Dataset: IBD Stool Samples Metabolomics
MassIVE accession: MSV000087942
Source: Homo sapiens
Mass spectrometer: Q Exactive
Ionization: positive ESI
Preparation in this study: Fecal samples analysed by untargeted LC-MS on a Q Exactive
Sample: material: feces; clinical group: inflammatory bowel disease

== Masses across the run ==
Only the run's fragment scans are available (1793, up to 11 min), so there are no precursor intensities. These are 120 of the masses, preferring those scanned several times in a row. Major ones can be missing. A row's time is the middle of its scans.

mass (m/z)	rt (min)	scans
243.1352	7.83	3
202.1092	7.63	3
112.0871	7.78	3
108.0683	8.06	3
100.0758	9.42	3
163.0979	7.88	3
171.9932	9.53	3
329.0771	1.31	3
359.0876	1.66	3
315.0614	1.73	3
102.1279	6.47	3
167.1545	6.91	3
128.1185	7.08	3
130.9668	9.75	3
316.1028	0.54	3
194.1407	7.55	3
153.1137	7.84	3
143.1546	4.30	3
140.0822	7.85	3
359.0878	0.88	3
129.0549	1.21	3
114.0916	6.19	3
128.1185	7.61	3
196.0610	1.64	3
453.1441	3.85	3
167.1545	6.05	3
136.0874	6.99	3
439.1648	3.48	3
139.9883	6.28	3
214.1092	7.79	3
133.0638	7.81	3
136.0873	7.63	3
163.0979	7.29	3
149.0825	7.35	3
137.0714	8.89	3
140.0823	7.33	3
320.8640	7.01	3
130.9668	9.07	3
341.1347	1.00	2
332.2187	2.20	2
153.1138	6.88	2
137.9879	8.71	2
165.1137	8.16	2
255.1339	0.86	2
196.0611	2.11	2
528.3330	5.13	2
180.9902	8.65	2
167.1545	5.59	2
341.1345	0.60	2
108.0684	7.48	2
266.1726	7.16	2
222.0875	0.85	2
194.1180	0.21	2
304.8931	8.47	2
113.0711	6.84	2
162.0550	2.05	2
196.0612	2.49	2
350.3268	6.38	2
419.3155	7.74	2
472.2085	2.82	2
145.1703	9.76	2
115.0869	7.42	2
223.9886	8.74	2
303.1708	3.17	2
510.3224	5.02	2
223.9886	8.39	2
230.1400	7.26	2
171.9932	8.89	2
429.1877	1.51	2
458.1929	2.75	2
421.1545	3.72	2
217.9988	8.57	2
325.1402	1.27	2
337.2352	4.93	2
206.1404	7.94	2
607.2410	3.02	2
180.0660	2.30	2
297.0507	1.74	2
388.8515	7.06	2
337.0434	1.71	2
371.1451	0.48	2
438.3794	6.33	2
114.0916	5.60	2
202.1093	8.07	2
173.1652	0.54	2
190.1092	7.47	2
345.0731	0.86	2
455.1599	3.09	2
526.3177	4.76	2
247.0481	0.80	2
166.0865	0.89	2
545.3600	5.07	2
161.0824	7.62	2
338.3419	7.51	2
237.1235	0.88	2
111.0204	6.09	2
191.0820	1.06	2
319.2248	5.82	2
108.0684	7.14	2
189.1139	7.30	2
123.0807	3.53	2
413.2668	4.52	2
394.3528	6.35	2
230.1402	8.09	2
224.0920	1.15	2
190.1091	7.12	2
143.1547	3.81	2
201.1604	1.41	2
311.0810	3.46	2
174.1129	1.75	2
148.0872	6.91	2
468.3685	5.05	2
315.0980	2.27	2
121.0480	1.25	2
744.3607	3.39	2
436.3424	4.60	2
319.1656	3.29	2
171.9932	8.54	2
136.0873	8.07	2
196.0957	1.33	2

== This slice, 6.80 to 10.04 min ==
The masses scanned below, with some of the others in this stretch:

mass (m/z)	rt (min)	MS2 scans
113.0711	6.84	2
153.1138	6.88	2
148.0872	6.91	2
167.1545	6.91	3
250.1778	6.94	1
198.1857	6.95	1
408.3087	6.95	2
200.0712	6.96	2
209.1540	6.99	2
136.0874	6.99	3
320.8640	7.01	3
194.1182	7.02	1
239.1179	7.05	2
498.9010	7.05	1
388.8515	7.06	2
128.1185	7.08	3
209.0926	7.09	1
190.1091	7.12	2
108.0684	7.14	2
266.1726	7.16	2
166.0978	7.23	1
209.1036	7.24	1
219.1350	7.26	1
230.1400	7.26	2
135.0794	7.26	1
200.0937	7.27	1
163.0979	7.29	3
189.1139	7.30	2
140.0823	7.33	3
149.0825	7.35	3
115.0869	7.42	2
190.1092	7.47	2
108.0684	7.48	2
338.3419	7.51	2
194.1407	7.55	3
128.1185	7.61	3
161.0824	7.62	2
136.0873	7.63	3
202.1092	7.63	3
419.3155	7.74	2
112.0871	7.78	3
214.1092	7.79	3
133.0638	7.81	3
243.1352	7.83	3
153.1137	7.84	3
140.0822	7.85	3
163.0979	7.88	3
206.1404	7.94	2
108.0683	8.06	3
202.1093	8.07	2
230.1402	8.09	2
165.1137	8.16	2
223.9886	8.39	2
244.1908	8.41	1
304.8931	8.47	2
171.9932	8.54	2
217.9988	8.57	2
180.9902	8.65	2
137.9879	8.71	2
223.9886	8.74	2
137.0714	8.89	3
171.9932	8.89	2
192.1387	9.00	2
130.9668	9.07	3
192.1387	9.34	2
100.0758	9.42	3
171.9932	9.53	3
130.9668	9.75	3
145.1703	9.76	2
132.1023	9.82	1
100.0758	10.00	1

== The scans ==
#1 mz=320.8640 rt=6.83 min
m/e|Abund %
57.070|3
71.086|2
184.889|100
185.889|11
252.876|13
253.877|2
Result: Likely inorganic or metal-containing ion.

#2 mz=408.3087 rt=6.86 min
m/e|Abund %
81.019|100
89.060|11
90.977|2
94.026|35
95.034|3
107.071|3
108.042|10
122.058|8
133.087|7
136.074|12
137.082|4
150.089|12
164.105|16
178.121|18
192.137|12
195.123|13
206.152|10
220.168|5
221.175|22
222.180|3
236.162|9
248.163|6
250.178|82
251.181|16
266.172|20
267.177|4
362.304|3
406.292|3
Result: Low-mass fragments fit 133.087 C6H13O3+, 89.060 C4H9O2+. Formula: undetermined. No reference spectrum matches.

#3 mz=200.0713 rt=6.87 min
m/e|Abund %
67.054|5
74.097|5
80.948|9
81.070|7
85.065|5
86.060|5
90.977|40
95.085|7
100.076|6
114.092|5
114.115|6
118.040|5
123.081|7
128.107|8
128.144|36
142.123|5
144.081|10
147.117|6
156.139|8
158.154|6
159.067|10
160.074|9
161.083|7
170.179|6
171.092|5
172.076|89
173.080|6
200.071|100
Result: Best ion formula, uncertain: C12H10NO2+. This spectrum alone may not be enough to confirm it.
Assigned peaks: 200.071 precursor; 172.076 C11H10NO+; 144.081 C10H10N+

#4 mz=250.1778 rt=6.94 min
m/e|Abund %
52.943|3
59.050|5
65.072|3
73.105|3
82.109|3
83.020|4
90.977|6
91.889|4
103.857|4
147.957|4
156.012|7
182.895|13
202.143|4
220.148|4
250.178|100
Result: The ion is C13H25NNaO2+. Another ion of the same compound would help confirm this.

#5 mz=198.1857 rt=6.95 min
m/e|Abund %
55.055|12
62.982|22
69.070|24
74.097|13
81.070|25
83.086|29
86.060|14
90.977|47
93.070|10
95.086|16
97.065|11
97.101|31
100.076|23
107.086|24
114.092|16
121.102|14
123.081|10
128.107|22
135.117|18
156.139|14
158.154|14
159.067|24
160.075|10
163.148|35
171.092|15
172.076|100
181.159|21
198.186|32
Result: C12H24NO+; most likely C12H23NO as [M+H]+. No structure assigned.
Assigned peaks: 198.186 precursor; 181.159 C12H21O+; 163.148 C12H19+; 158.154 C9H20NO+; 156.139 C9H18NO+; 135.117 C10H15+; 128.107 C7H14NO+; 121.102 C9H13+; 114.092 C6H12NO+; 107.086 C8H11+; 100.076 C5H10NO+; 97.101 C7H13+; 97.065 C6H9O+; 95.086 C7H11+; 93.070 C7H9+; 86.060 C4H8NO+; 83.086 C6H11+; 81.070 C6H9+; 74.097 C4H12N+; 69.070 C5H9+; 55.055 C4H7+

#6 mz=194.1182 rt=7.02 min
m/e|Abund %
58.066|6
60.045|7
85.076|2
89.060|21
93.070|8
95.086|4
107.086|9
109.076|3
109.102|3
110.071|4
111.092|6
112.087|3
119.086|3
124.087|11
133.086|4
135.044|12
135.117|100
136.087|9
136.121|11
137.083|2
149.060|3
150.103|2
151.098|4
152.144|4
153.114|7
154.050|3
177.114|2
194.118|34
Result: Best ion formula, uncertain: C11H16NO2+. This spectrum alone may not be enough to confirm it.
Assigned peaks: 194.118 precursor; 135.117 C10H15+; 135.044 C8H7O2+; 107.086 C8H11+; 93.070 C7H9+; 60.045 C2H6NO+; 58.066 C3H8N+

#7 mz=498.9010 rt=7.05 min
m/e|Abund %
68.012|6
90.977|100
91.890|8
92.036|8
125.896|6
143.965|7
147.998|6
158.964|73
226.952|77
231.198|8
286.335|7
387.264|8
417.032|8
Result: Likely salt cluster ion.

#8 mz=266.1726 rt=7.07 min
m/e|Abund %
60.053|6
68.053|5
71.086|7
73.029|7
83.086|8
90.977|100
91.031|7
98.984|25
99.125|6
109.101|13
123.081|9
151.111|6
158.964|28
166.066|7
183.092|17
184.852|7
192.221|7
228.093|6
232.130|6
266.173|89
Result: Best ion formula, uncertain: C13H25NNaO3+. Another ion of the same compound would help confirm this. Much of the strong signal is not assigned to this ion.

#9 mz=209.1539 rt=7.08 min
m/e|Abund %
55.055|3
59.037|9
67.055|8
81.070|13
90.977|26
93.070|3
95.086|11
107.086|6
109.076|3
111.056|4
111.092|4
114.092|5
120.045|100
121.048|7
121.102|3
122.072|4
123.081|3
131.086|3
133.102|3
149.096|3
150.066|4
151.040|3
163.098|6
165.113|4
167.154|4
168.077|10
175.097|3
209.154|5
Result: Best ion formula, uncertain: C13H21O2+. Much of the strong signal is not assigned to this ion.

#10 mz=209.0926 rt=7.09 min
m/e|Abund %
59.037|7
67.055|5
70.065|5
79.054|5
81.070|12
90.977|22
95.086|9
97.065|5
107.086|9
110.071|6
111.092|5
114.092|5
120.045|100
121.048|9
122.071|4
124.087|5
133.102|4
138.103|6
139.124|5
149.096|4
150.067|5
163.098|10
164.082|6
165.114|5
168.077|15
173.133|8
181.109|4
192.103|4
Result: Best ion formula, uncertain: C10H13N2O3+.
Assigned peaks: 120.045 C7H6NO+; 111.092 C6H11N2+; 107.086 C8H11+; 97.065 C6H9O+; 95.086 C7H11+; 81.070 C6H9+; 79.054 C6H7+; 70.065 C4H8N+; 67.055 C5H7+
Chance of each structure for C10H12N2O3 [M+H]+: 4-Aminobenzoyl-(beta)-alanine, Nc1ccc(C(=O)NCCC(=O)O)cc1, p=0.21; not listed, p=0.79

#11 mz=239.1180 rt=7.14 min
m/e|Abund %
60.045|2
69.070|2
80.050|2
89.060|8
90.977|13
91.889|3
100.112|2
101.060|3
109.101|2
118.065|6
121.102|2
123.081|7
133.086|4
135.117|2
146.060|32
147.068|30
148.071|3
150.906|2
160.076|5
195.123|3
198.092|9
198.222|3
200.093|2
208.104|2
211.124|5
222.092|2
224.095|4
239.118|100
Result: C15H15N2O+; most likely C15H14N2O as [M+H]+. No structure assigned.
Assigned peaks: 239.118 precursor; 224.095 C14H12N2O+•; 222.092 C15H12NO+; 211.124 C14H15N2+; 198.092 C13H12NO+; 160.076 C10H10NO+; 147.068 C9H9NO+•; 146.060 C9H8NO+; 123.081 C8H11O+; 118.065 C8H8N+; 80.050 C5H6N+; 69.070 C5H9+; 60.045 C2H6NO+
Chance of each structure for C15H14N2O [M+H]+: 1-methyl-3-(pyridin-4-ylmethyl)-3H-indol-2-one, CN1C(=O)C(Cc2ccncc2)c2ccccc21, p=0.10; 1-methyl-3-(pyridin-3-ylmethyl)-3H-indol-2-one, CN1C(=O)C(Cc2cccnc2)c2ccccc21, p=0.03; not listed, p=0.87

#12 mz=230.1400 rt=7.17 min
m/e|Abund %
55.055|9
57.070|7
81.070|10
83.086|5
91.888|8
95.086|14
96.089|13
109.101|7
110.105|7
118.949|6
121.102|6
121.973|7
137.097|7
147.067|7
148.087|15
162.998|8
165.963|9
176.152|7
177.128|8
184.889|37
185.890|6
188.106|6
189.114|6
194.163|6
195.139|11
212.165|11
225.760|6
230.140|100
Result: Best ion formula, uncertain: C12H16N5+. This spectrum alone may not be enough to confirm it.

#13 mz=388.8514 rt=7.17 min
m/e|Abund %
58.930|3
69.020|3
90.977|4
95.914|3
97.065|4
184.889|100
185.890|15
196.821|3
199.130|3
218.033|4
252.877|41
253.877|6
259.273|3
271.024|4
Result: Likely inorganic or metal-containing ion.

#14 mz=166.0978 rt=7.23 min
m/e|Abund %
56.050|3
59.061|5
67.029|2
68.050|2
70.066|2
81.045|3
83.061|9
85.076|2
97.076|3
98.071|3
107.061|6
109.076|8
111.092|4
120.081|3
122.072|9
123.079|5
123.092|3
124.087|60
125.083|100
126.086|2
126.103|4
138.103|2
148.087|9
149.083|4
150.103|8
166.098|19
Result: C8H12N3O+; most likely C8H11N3O as [M+H]+. No structure assigned.

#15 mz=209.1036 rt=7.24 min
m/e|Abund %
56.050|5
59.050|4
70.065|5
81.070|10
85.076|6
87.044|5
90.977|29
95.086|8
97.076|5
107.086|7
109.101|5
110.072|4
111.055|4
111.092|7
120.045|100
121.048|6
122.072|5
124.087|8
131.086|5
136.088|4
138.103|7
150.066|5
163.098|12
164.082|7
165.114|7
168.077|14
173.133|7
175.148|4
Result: C9H13N4O2+; most likely C9H12N4O2 as [M+H]+. No structure assigned.
Assigned peaks: 168.077 C7H10N3O2+; 165.114 C8H13N4+; 164.082 C8H10N3O+; 163.098 C8H11N4+; 150.066 C7H8N3O+; 138.103 C7H12N3+; 136.088 C7H10N3+; 124.087 C6H10N3+; 122.072 C6H8N3+; 120.045 C7H6NO+; 111.092 C6H11N2+; 111.055 C5H7N2O+; 110.072 C5H8N3+; 97.076 C5H9N2+; 95.086 C7H11+; 87.044 C4H7O2+; 85.076 C4H9N2+; 81.070 C6H9+; 70.065 C4H8N+; 59.050 C3H7O+; 56.050 C3H6N+

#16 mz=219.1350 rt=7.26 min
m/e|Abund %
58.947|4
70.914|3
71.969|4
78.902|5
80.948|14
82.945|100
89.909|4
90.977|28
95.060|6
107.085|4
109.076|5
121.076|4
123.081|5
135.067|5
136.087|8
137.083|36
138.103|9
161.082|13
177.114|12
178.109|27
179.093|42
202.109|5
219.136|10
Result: Best ion formula, uncertain: C10H15N6+. Another ion of the same compound would help confirm this. Much of the strong signal is not assigned to this ion.

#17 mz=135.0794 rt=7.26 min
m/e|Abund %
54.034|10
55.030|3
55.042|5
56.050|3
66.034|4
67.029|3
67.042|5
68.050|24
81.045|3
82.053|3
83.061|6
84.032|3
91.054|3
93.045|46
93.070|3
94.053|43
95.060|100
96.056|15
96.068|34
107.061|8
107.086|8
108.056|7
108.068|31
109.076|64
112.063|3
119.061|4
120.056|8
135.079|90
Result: Precursor loses HCN to 108.068. Low-mass fragments fit 120.056 C6H6N3+, 108.056 C5H6N3+, 107.086 C8H11+, 107.061 C6H7N2+, 96.056 C4H6N3+, 95.060 C5H7N2+, 93.045 C5H5N2+, 68.050 C4H6N+. Formula: undetermined. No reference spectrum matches.

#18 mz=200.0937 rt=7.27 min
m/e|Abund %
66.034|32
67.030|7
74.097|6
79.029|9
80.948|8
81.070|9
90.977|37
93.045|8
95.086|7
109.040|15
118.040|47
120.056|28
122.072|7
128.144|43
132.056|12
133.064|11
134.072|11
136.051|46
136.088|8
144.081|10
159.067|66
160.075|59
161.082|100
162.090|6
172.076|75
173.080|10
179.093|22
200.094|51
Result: Best ion formula, uncertain: C10H10N5+. This spectrum alone may not be enough to confirm it.
Assigned peaks: 200.094 precursor; 161.082 C8H9N4+; 160.075 C8H8N4+•; 159.067 C8H7N4+; 134.072 C7H8N3+; 133.064 C7H7N3+•; 132.056 C7H6N3+; 122.072 C6H8N3+; 120.056 C6H6N3+; 118.040 C6H4N3+; 93.045 C5H5N2+; 79.029 C4H3N2+; 67.030 C3H3N2+; 66.034 C4H4N+

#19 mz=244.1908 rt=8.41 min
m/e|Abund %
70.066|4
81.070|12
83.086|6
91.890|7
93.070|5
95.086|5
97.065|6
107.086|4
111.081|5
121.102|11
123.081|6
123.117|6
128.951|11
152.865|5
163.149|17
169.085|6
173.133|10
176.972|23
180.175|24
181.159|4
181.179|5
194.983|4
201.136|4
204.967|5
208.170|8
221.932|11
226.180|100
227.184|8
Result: The ion is C13H26NO3+.
Assigned peaks: 226.180 C13H24NO2+; 208.170 C13H22NO+; 181.159 C12H21O+; 180.175 C12H22N+; 173.133 C13H17+; 163.149 C12H19+; 123.117 C9H15+; 123.081 C8H11O+; 121.102 C9H13+; 111.081 C7H11O+; 97.065 C6H9O+; 95.086 C7H11+; 93.070 C7H9+; 83.086 C6H11+; 81.070 C6H9+

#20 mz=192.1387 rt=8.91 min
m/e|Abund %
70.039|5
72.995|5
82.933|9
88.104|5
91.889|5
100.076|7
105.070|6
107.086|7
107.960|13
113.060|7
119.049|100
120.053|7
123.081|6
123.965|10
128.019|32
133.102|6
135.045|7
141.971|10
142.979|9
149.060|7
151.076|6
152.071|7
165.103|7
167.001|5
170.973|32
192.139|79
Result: The ion is C12H18NO+. Class: Benzene and substituted derivatives.
Assigned peaks: 192.139 precursor; 133.102 C10H13+; 123.081 C8H11O+; 119.049 C8H7O+; 107.086 C8H11+; 105.070 C8H9+; 100.076 C5H10NO+

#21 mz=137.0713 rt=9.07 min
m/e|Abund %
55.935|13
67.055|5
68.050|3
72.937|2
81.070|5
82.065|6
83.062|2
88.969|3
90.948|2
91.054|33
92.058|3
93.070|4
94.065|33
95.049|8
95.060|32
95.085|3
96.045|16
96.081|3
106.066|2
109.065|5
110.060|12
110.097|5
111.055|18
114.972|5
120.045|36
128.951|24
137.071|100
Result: The ion is C7H9N2O+.
Assigned peaks: 137.071 precursor; 120.045 C7H6NO+; 111.055 C5H7N2O+; 110.060 C6H8NO+; 96.045 C5H6NO+; 95.060 C5H7N2+; 95.049 C6H7O+; 94.065 C6H8N+; 82.065 C5H8N+; 81.070 C6H9+; 68.050 C4H6N+; 67.055 C5H7+

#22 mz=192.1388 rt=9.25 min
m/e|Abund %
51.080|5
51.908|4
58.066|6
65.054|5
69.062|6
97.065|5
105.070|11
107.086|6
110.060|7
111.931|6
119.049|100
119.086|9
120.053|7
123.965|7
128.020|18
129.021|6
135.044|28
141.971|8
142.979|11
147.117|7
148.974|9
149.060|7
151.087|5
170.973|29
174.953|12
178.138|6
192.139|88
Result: The ion is C12H18NO+.
Assigned peaks: 192.139 precursor; 147.117 C11H15+; 119.086 C9H11+; 119.049 C8H7O+; 110.060 C6H8NO+; 107.086 C8H11+; 105.070 C8H9+; 97.065 C6H9O+; 58.066 C3H8N+

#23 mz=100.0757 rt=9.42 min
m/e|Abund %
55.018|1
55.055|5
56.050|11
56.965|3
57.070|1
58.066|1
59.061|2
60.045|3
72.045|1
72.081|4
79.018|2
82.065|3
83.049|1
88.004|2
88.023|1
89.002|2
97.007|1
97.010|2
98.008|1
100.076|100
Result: The ion is C5H10NO+.
Assigned peaks: 100.076 precursor; 83.049 C5H7O+; 82.065 C5H8N+; 72.081 C4H10N+; 72.045 C3H6NO+; 60.045 C2H6NO+; 58.066 C3H8N+; 57.070 C4H9+; 56.050 C3H6N+; 55.055 C4H7+; 55.018 C3H3O+

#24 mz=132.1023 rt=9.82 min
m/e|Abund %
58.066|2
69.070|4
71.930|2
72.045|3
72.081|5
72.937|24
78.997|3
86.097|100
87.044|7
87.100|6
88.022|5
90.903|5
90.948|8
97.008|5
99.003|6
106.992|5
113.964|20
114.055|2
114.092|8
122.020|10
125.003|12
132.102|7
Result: C6H14NO2+; most likely C6H13NO2 as [M+H]+. No structure assigned. Class: Carboxylic acids and derivatives.
Assigned peaks: 132.102 precursor; 114.092 C6H12NO+; 87.044 C4H7O2+; 86.097 C5H12N+; 72.081 C4H10N+
Chance of each structure for C6H13NO2 [M+H]+: Leucine, CC(C)CC(N)C(=O)O, p=0.29; Isoleucine, CCC(C)C(N)C(=O)O, p=0.12; Norleucine, CCCCC(N)C(=O)O, p=0.05; not listed, p=0.54

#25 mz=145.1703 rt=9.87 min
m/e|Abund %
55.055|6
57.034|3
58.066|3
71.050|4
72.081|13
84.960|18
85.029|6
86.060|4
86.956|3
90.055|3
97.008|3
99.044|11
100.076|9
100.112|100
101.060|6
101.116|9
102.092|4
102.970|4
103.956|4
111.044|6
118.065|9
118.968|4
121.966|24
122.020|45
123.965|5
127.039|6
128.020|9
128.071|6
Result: C8H21N2+; most likely C8H20N2 as [M+H]+. No structure assigned. Class: Organonitrogen compounds.
Assigned peaks: 100.112 C6H14N+; 72.081 C4H10N+; 55.055 C4H7+

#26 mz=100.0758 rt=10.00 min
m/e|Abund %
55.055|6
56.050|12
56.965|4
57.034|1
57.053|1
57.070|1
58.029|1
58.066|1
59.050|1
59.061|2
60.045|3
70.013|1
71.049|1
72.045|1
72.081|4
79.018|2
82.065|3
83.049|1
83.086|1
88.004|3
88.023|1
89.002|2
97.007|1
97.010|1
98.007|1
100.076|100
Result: The ion is C5H10NO+.
Assigned peaks: 100.076 precursor; 83.049 C5H7O+; 82.065 C5H8N+; 72.081 C4H10N+; 72.045 C3H6NO+; 71.049 C4H7O+; 60.045 C2H6NO+; 59.050 C3H7O+; 58.066 C3H8N+; 58.029 C2H4NO+; 57.070 C4H9+; 57.034 C3H5O+; 56.050 C3H6N+; 55.055 C4H7+

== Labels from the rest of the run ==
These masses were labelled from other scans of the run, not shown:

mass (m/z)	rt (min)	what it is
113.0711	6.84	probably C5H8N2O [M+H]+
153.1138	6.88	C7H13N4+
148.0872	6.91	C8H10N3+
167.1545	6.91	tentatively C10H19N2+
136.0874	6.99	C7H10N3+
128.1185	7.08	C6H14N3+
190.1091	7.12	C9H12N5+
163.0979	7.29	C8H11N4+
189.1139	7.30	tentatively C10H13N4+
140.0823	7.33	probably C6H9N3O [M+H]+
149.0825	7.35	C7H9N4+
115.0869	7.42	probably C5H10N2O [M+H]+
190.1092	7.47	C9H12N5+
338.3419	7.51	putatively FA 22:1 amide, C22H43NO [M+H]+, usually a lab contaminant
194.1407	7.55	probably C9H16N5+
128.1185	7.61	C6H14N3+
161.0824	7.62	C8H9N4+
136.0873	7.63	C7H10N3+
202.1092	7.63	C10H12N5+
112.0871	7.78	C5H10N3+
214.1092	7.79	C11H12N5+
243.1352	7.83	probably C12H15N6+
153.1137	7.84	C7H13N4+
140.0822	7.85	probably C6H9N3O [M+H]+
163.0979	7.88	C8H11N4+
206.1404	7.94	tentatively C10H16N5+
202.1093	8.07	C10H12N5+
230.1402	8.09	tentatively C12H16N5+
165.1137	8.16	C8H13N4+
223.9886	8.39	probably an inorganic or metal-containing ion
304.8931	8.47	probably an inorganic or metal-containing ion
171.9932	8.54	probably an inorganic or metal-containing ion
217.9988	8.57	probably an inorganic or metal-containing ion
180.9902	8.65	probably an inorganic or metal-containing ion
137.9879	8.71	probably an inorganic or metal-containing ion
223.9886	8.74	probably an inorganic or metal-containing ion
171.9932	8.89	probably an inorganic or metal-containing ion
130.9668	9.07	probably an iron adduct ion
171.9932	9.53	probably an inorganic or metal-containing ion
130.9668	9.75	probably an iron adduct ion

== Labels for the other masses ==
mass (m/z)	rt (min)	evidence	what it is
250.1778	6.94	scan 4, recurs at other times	probably C13H25NNaO2+ (perhaps background, or a peak's tail)
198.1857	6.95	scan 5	probably C12H23NO [M+H]+
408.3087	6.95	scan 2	no label
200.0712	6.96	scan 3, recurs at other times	tentatively C12H10NO2+ (perhaps background, or a peak's tail)
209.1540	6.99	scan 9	tentatively C13H21O2+ (the spectrum may be mixed)
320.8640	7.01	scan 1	probably an inorganic or metal-containing ion
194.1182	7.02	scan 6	tentatively C11H16NO2+
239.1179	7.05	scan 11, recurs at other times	probably C15H14N2O [M+H]+ (perhaps background, or a peak's tail)
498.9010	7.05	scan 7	probably a salt cluster ion
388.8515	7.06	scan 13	probably an inorganic or metal-containing ion
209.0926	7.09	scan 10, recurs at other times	tentatively C10H13N2O3+ (perhaps background, or a peak's tail)
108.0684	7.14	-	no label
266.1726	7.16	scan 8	tentatively C13H25NNaO3+ (the spectrum may be mixed)
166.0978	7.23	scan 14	probably C8H11N3O [M+H]+
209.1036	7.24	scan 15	probably C9H12N4O2 [M+H]+
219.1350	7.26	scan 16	tentatively C10H15N6+ (the spectrum may be mixed)
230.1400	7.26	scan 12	tentatively C12H16N5+
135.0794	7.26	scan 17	no label
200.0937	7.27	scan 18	tentatively C10H10N5+
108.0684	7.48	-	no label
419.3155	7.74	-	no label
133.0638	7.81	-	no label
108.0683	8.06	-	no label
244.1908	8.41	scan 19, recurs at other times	C13H26NO3+ (perhaps background, or a peak's tail)
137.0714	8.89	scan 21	C7H9N2O+
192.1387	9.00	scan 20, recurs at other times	C12H18NO+ (perhaps background, or a peak's tail)
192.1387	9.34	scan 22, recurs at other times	C12H18NO+ (perhaps background, or a peak's tail)
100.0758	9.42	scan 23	C5H10NO+
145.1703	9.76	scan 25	probably C8H20N2 [M+H]+
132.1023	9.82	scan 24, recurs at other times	probably C6H13NO2 [M+H]+ (perhaps background, or a peak's tail)
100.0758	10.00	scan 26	C5H10NO+